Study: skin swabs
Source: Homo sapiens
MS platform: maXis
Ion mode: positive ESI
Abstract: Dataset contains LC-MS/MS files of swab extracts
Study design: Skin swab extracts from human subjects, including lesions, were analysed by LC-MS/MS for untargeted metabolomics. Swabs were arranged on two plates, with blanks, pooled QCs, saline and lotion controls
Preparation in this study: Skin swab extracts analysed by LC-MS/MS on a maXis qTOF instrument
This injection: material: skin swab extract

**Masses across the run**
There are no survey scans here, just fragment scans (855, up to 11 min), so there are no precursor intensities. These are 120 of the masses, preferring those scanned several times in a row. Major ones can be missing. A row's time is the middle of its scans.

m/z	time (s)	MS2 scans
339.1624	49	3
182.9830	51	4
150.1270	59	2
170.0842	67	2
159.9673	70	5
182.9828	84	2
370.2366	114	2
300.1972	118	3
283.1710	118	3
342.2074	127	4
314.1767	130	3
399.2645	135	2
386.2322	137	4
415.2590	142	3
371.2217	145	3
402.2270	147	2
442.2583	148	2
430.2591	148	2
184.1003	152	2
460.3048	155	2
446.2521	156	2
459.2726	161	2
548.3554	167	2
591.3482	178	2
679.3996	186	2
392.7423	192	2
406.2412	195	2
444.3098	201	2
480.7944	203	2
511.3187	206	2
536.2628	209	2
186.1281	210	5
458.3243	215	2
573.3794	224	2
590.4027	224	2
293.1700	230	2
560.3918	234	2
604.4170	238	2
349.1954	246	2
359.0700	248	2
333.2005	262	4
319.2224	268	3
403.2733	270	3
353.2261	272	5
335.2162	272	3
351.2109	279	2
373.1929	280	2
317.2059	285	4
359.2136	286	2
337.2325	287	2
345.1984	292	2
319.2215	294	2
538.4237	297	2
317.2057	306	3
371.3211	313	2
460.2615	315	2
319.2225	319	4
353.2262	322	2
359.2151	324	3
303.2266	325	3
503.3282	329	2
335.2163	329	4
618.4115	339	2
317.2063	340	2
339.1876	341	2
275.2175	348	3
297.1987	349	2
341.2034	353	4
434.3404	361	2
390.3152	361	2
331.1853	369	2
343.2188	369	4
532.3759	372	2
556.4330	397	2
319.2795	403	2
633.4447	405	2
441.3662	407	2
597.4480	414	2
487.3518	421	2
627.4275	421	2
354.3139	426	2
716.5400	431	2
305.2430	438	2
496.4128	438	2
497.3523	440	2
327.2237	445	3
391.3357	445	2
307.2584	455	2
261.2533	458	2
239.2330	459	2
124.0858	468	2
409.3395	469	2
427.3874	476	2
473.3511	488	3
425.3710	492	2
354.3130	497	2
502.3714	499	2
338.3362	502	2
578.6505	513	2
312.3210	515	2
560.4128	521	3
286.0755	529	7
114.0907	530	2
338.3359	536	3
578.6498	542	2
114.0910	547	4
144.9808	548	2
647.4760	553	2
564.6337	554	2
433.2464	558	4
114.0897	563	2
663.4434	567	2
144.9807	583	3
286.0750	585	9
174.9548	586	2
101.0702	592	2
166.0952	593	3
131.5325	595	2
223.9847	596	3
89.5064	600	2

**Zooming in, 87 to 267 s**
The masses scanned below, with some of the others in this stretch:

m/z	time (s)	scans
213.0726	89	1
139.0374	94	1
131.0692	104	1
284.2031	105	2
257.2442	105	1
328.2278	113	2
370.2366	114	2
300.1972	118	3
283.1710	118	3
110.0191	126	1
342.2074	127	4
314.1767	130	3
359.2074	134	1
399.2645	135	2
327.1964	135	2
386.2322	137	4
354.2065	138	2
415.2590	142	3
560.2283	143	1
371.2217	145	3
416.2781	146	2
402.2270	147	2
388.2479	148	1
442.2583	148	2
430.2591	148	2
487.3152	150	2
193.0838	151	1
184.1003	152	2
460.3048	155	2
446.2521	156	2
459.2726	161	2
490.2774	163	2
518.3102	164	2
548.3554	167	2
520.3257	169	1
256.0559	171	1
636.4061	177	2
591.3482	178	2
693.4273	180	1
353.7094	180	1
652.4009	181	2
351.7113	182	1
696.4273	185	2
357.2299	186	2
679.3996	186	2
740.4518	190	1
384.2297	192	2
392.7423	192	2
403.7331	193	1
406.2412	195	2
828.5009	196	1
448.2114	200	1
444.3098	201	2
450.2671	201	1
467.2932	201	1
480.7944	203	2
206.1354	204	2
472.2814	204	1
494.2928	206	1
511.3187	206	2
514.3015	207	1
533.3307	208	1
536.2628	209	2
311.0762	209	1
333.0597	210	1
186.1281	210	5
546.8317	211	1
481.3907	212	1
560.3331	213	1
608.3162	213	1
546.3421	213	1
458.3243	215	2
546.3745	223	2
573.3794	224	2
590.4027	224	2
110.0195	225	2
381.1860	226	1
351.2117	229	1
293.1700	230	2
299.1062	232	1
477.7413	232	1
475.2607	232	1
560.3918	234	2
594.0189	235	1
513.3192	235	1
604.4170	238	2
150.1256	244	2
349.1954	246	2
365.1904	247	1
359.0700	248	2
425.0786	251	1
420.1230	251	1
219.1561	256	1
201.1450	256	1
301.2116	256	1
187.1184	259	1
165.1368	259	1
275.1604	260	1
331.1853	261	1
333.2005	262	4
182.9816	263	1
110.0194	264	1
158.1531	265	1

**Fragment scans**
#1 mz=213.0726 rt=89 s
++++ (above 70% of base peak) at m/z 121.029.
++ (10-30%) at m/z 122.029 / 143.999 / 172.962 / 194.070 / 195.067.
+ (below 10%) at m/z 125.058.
Tentative composition C10H13O5+.
Chance of each structure for C10H12O5 [M+H]+:
  8% 2,3-dihydroxypropyl 2-hydroxybenzoate, O=C(OCC(O)CO)c1ccccc1O
  5% 1,3-dihydroxypropan-2-yl 4-hydroxybenzoate, O=C(OC(CO)CO)c1ccc(O)cc1
  4% 2,3-dihydroxypropyl 4-hydroxybenzoate, O=C(OCC(O)CO)c1ccc(O)cc1
  3% 1,3-dihydroxypropan-2-yl 2-hydroxybenzoate, O=C(OC(CO)CO)c1ccccc1O
  80% other
Peak assignments:
  m/z 121.029 C7H5O2+ loss of C3H8O3
  m/z 125.058 C7H9O2+ loss of C3H4O3
  m/z 195.067 C10H11O4+ loss of H2O

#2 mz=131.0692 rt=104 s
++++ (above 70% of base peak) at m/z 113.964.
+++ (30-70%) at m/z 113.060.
Tentative composition C6H11O3+. A better scan would help confirm this.

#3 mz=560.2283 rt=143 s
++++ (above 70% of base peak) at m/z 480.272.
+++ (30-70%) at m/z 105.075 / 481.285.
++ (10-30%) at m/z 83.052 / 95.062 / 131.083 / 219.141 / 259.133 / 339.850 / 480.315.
Precursor loses SO3 to 480.272. Small ions: 95.062 C5H7N2+. No confident formula. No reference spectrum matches.

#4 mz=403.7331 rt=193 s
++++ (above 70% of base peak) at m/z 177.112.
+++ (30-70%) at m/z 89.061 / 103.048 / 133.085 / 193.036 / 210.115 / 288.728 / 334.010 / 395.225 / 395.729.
Small ions: 89.061 C4H9O2+. Commonly read as 89.061 (polyethylene glycol unit), though other structures fit. No confident formula. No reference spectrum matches.

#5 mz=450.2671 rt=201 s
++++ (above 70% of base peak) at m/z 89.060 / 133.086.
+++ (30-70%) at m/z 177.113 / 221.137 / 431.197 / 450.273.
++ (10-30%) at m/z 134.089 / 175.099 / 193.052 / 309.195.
Small ions: 89.060 C4H9O2+. Commonly read as 89.060 (polyethylene glycol unit), though other structures fit. No confident formula. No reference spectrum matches.

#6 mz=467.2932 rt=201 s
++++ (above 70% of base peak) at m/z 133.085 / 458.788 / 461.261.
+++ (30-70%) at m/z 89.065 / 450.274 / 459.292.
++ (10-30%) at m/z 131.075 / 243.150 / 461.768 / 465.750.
No confident formula. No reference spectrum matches.

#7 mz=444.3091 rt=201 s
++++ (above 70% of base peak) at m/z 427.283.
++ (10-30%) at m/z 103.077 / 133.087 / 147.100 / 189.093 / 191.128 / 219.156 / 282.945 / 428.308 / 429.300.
Precursor loses NH3 to 427.283. Formula candidates: C22H42N3O6+, score 0.21. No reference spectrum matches.

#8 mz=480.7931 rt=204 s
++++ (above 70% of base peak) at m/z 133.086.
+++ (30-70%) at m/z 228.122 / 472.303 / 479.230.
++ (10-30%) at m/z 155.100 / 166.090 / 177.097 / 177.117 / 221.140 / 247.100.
No confident formula. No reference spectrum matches.

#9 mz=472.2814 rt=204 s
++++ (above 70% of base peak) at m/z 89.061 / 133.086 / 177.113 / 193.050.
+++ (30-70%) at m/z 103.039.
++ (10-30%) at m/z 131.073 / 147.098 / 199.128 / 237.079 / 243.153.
Small ions: 89.061 C4H9O2+. Commonly read as 89.061 (polyethylene glycol unit), though other structures fit. No confident formula. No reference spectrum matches.

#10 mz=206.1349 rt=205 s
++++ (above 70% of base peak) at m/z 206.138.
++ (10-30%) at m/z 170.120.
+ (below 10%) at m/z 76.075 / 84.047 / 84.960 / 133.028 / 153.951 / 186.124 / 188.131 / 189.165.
No confident formula. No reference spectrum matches.

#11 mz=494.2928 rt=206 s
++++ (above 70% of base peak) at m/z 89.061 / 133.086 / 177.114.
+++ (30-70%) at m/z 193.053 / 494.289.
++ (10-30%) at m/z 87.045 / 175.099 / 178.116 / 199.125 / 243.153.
Small ions: 89.061 C4H9O2+, 87.045 C4H7O2+. Commonly read as 89.061 (polyethylene glycol unit), though other structures fit. No confident formula. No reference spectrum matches.

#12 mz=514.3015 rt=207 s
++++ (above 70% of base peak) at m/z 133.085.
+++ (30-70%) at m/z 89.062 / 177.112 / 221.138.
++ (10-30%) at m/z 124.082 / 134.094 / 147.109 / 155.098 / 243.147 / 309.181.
Tentative composition C26H44NO9+.
Peak assignments:
  m/z 133.085 C6H13O3+
  m/z 177.112 C8H17O4+
  m/z 221.138 C10H21O5+

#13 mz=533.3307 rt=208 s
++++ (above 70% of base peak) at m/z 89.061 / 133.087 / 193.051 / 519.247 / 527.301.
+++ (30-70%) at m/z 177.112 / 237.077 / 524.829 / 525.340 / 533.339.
Tentative composition C27H49O10+. This spectrum alone may not be enough to confirm it.

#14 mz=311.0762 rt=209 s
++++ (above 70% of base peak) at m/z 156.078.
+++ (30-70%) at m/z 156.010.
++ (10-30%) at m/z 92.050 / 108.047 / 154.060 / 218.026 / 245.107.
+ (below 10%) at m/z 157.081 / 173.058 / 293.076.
[M+H]+ of C12H14N4O4S, probably Sulfadimethoxine, COc1cc(NS(=O)(=O)c2ccc(N)cc2)nc(OC)n1. Likely class: Benzene and substituted derivatives.
Chance of each structure for C12H14N4O4S [M+H]+:
  77% Sulfadimethoxine, COc1cc(NS(=O)(=O)c2ccc(N)cc2)nc(OC)n1
  9% sulphamoprine, COc1cc(OC)nc(NS(=O)(=O)c2ccc(N)cc2)n1
  5% Sulfadoxine, COc1ncnc(NS(=O)(=O)c2ccc(N)cc2)c1OC
  9% other
Peak assignments:
  m/z 92.050 C6H6N+ (*c1ccc(N)cc1)
  m/z 108.047 C3H10NOS+
  m/z 154.060 C6H8N3O2+ (*Nc1cc(OC)nc(OC)n1)
  m/z 218.026 C11H8NO2S+ loss of CH7N3O2

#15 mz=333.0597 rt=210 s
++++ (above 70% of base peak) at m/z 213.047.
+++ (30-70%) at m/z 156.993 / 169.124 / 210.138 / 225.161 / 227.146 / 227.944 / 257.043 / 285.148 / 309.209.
Comes out with scan 14, and the two masses fit one molecule, C12H14N4O4S, as [M+H]+ there and [M+Na]+ here. So this ion is probably C12H14N4NaO4S+.

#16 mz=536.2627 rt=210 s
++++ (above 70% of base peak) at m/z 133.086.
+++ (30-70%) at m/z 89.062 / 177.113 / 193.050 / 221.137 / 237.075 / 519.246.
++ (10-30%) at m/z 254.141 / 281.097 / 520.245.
Tentative composition C24H42NO12+. A better scan would help confirm this.
Peak assignments:
  m/z 133.086 C6H13O3+
  m/z 177.113 C8H17O4+
  m/z 193.050 C10H9O4+
  m/z 221.137 C10H21O5+
  m/z 237.075 C12H13O5+
  m/z 254.141 C13H20NO4+
  m/z 281.097 C21H13O+
  m/z 519.246 C24H39O12+ loss of NH3

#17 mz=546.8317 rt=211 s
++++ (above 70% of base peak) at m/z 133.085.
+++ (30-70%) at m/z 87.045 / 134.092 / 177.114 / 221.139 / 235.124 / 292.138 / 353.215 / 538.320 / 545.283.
Small ions: 87.045 C4H7O2+. No confident formula. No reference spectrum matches.

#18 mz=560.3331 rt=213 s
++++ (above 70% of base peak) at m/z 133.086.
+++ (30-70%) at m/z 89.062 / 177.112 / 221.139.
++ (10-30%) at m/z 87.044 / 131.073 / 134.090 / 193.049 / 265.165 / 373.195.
Tentative composition C24H50NO13+. A better scan would help confirm this.
Peak assignments:
  m/z 87.044 C4H7O2+
  m/z 133.086 C6H13O3+
  m/z 177.112 C8H17O4+
  m/z 193.049 C10H9O4+
  m/z 221.139 C10H21O5+
  m/z 265.165 C12H25O6+

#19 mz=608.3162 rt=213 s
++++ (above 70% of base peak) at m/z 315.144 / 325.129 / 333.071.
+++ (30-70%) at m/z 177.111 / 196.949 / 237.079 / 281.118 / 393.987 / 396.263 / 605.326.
Formula candidates: C28H51NO11P+, score 0.30; C30H46N3O10+, score 0.29. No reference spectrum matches.

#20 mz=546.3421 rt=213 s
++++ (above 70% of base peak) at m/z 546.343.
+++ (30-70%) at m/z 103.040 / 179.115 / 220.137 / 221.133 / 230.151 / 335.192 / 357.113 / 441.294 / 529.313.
Precursor loses NH3 to 529.313. No confident formula. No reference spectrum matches.

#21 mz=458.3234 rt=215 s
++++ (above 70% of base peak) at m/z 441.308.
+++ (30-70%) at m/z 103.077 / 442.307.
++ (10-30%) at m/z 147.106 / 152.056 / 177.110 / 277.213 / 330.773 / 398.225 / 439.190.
Small ions: 103.077 C5H11O2+. No confident formula. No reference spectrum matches.

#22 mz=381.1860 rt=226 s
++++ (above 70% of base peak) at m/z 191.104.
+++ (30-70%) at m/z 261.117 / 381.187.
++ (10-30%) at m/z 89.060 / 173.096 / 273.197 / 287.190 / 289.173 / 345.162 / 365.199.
Precursor loses 2 H2O to 345.162. Small ions: 89.060 C4H9O2+. Commonly read as 89.060 (polyethylene glycol unit), though other structures fit. Formula candidates: C16H33N2O4S2+, score 0.21. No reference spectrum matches.

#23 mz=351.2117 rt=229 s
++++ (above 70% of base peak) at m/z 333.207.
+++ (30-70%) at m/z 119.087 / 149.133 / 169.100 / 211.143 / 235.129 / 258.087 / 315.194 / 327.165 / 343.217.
Ion formula C20H31O5+; adduct and structure open. A better scan would help confirm this.

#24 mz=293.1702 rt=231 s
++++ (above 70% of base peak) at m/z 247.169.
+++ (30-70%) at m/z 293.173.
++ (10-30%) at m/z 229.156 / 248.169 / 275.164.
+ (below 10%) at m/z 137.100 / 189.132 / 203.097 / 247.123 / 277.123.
Precursor loses CH2O2 + H2O to 229.156. No confident formula. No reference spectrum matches.

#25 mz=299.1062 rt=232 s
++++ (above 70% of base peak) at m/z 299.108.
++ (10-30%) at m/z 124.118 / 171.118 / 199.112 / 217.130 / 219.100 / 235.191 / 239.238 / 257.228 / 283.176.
Tentative composition C12H20NaO7+. This ion alone may not settle the call.

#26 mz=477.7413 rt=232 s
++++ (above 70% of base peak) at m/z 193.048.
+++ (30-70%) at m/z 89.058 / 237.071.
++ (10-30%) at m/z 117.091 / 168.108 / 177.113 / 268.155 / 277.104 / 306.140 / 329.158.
Small ions: 89.058 C4H9O2+. Commonly read as 89.058 (polyethylene glycol unit), though other structures fit. No confident formula. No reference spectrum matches.

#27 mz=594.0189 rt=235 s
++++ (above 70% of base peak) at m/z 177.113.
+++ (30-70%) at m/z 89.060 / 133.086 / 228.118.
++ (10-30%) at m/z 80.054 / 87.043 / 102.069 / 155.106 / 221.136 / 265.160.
Small ions: 89.060 C4H9O2+, 87.043 C4H7O2+. Commonly read as 89.060 (polyethylene glycol unit), though other structures fit. No confident formula. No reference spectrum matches.

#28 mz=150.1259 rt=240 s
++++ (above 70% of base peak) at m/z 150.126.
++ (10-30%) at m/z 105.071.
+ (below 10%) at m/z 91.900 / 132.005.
Tentative composition C10H16N+. A better scan would help confirm this.

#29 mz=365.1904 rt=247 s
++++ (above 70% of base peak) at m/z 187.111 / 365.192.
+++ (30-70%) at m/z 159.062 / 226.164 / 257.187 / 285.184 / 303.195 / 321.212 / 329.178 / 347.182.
Precursor loses H2O to 347.182. No confident formula. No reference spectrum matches.

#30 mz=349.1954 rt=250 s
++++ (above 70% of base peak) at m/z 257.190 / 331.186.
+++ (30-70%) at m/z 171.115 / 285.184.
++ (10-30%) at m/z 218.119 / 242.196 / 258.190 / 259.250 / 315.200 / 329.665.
Precursor loses H2O to 331.186. Formula candidates: C19H29N2O2S+, score 0.10. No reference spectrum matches.

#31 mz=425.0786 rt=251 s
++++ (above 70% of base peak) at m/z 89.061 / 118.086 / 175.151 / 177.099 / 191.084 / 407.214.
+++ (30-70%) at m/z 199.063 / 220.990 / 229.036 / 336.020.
Tentative composition C20H18NaO9+. This ion alone may not settle the call.

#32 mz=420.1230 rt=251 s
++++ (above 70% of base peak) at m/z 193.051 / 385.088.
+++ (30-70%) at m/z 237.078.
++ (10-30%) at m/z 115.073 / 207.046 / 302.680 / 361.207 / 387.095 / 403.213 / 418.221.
Tentative composition C20H22NO9+. A better scan would help confirm this.
Peak assignments:
  m/z 115.073 C6H11O2+
  m/z 193.051 C10H9O4+
  m/z 385.088 C20H17O8+ loss of H2O + NH3

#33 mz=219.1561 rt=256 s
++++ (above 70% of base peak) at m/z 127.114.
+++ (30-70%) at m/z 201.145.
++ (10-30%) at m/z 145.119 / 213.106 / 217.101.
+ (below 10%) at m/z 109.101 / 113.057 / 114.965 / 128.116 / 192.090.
Tentative composition C11H23O4+. A better scan would help confirm this. Some main peaks are unassigned, so the spectrum may be mixed.

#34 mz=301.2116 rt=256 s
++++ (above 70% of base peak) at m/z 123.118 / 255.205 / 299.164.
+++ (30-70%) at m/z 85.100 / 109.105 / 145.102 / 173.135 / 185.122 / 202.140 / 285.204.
Precursor loses CH2O2 to 255.205. Small ions: 123.118 C9H15+, 85.100 C6H13+. No confident formula. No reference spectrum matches.

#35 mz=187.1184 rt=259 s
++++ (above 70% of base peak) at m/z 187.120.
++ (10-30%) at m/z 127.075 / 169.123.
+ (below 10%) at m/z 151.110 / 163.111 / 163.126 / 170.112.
Tentative composition C10H16N2Na+. This ion alone may not settle the call.

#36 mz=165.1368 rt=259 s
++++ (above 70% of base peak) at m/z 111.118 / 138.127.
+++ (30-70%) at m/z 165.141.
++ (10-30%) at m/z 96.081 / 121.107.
Tentative composition C10H17N2+. A better scan would help confirm this.
Peak assignments:
  m/z 96.081 C6H10N+ loss of C4H7N
  m/z 111.118 C8H15+ loss of C2H2N2
  m/z 138.127 C9H16N+ loss of HCN

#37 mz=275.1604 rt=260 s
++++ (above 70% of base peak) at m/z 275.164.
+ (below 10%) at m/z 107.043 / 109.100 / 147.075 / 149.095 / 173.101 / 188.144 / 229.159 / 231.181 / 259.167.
Tentative composition C17H23O3+. A better scan would help confirm this.

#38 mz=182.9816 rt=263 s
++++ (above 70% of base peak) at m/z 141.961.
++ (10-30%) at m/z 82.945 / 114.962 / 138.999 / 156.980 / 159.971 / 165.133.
Reads as inorganic or metal-containing ion. A better scan would help confirm this.

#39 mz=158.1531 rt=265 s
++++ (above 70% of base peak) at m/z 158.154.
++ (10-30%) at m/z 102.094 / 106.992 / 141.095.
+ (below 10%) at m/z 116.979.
Ion formula C9H20NO+; adduct and structure open. A better scan would help confirm this.

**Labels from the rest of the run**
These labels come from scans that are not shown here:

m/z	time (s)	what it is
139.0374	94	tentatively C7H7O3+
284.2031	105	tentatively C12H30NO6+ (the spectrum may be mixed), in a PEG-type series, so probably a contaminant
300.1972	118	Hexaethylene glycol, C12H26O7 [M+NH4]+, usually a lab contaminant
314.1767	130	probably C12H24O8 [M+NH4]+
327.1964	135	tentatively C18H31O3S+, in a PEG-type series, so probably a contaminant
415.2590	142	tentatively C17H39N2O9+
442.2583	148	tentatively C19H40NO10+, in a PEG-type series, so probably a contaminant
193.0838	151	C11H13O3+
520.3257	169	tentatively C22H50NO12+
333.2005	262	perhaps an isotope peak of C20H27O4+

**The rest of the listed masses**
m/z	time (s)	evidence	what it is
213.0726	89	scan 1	tentatively C10H13O5+
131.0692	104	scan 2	tentatively C6H11O3+
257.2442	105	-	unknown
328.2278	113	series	probably a PEG-type polymer or detergent, in a series 44.026 Da apart in neutral mass
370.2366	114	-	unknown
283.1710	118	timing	probably [M+H]+ of the molecule that gives 300.1972 (Hexaethylene glycol), usually a lab contaminant
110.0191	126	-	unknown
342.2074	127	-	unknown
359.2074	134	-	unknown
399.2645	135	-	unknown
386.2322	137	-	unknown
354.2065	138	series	probably a PEG-type polymer or detergent, in a series 44.026 Da apart in neutral mass
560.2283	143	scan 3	unknown
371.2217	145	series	probably a PEG-type polymer or detergent, in a series 44.026 Da apart in neutral mass
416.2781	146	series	probably a PEG-type polymer or detergent, in a series 44.026 Da apart in neutral mass
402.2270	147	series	probably a PEG-type polymer or detergent, in a series 44.026 Da apart in neutral mass
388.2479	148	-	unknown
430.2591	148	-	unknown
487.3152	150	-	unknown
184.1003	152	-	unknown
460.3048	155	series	probably a PEG-type polymer or detergent, in a series 44.026 Da apart in neutral mass
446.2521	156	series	probably a PEG-type polymer or detergent, in a series 44.026 Da apart in neutral mass
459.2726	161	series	probably a PEG-type polymer or detergent, in a series 44.026 Da apart in neutral mass
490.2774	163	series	probably a PEG-type polymer or detergent, in a series 44.026 Da apart in neutral mass
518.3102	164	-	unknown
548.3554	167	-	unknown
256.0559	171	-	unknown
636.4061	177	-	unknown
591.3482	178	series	probably a PEG-type polymer or detergent, in a series 44.026 Da apart in neutral mass
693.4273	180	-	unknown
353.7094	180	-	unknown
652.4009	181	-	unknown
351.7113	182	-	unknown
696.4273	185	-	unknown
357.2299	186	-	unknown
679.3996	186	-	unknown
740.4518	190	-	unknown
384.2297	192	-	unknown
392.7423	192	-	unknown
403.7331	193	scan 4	unknown
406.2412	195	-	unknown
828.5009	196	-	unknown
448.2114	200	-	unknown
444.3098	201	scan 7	unknown
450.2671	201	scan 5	unknown
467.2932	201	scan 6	unknown
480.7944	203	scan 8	unknown
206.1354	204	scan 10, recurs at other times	unknown (perhaps background, or a peak's tail)
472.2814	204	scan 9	unknown
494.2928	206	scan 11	unknown
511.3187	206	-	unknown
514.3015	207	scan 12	tentatively C26H44NO9+
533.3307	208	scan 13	tentatively C27H49O10+
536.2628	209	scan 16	tentatively C24H42NO12+
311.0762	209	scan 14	likely Sulfadimethoxine, C12H14N4O4S [M+H]+, often an added standard
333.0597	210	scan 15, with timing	probably [M+Na]+ of the molecule that gives 311.0762 (likely Sulfadimethoxine), often an added standard
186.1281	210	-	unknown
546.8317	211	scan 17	unknown
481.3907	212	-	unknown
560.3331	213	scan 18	tentatively C24H50NO13+
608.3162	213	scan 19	unknown
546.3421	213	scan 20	unknown
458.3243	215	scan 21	unknown
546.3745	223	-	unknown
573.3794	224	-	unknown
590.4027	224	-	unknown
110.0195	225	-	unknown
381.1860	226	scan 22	unknown
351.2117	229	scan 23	probably C20H31O5+
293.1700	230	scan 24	unknown
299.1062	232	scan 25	tentatively C12H20NaO7+
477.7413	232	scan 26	unknown
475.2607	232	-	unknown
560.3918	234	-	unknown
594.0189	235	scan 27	unknown
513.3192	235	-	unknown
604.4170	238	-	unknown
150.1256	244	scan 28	tentatively C10H16N+
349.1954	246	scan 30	unknown
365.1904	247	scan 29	unknown
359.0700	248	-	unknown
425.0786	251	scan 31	tentatively C20H18NaO9+
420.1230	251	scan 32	tentatively C20H22NO9+
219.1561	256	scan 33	tentatively C11H23O4+ (the spectrum may be mixed)
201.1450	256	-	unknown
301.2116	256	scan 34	unknown
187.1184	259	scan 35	tentatively C10H16N2Na+
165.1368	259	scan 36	tentatively C10H17N2+
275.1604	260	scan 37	tentatively C17H23O3+
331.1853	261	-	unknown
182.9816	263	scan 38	probably an inorganic or metal-containing ion
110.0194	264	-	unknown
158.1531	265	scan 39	probably C9H20NO+

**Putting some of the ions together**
- At 118 s, 2 masses probably come from one molecule, Hexaethylene glycol (C12H26O7), usually a lab contaminant: 300.1972 [M+NH4]+ and 283.1710 [M+H]+.
- At 209 s, 2 masses probably come from one molecule, likely Sulfadimethoxine (C12H14N4O4S), often an added standard: 311.0762 [M+H]+ and 333.0597 [M+Na]+.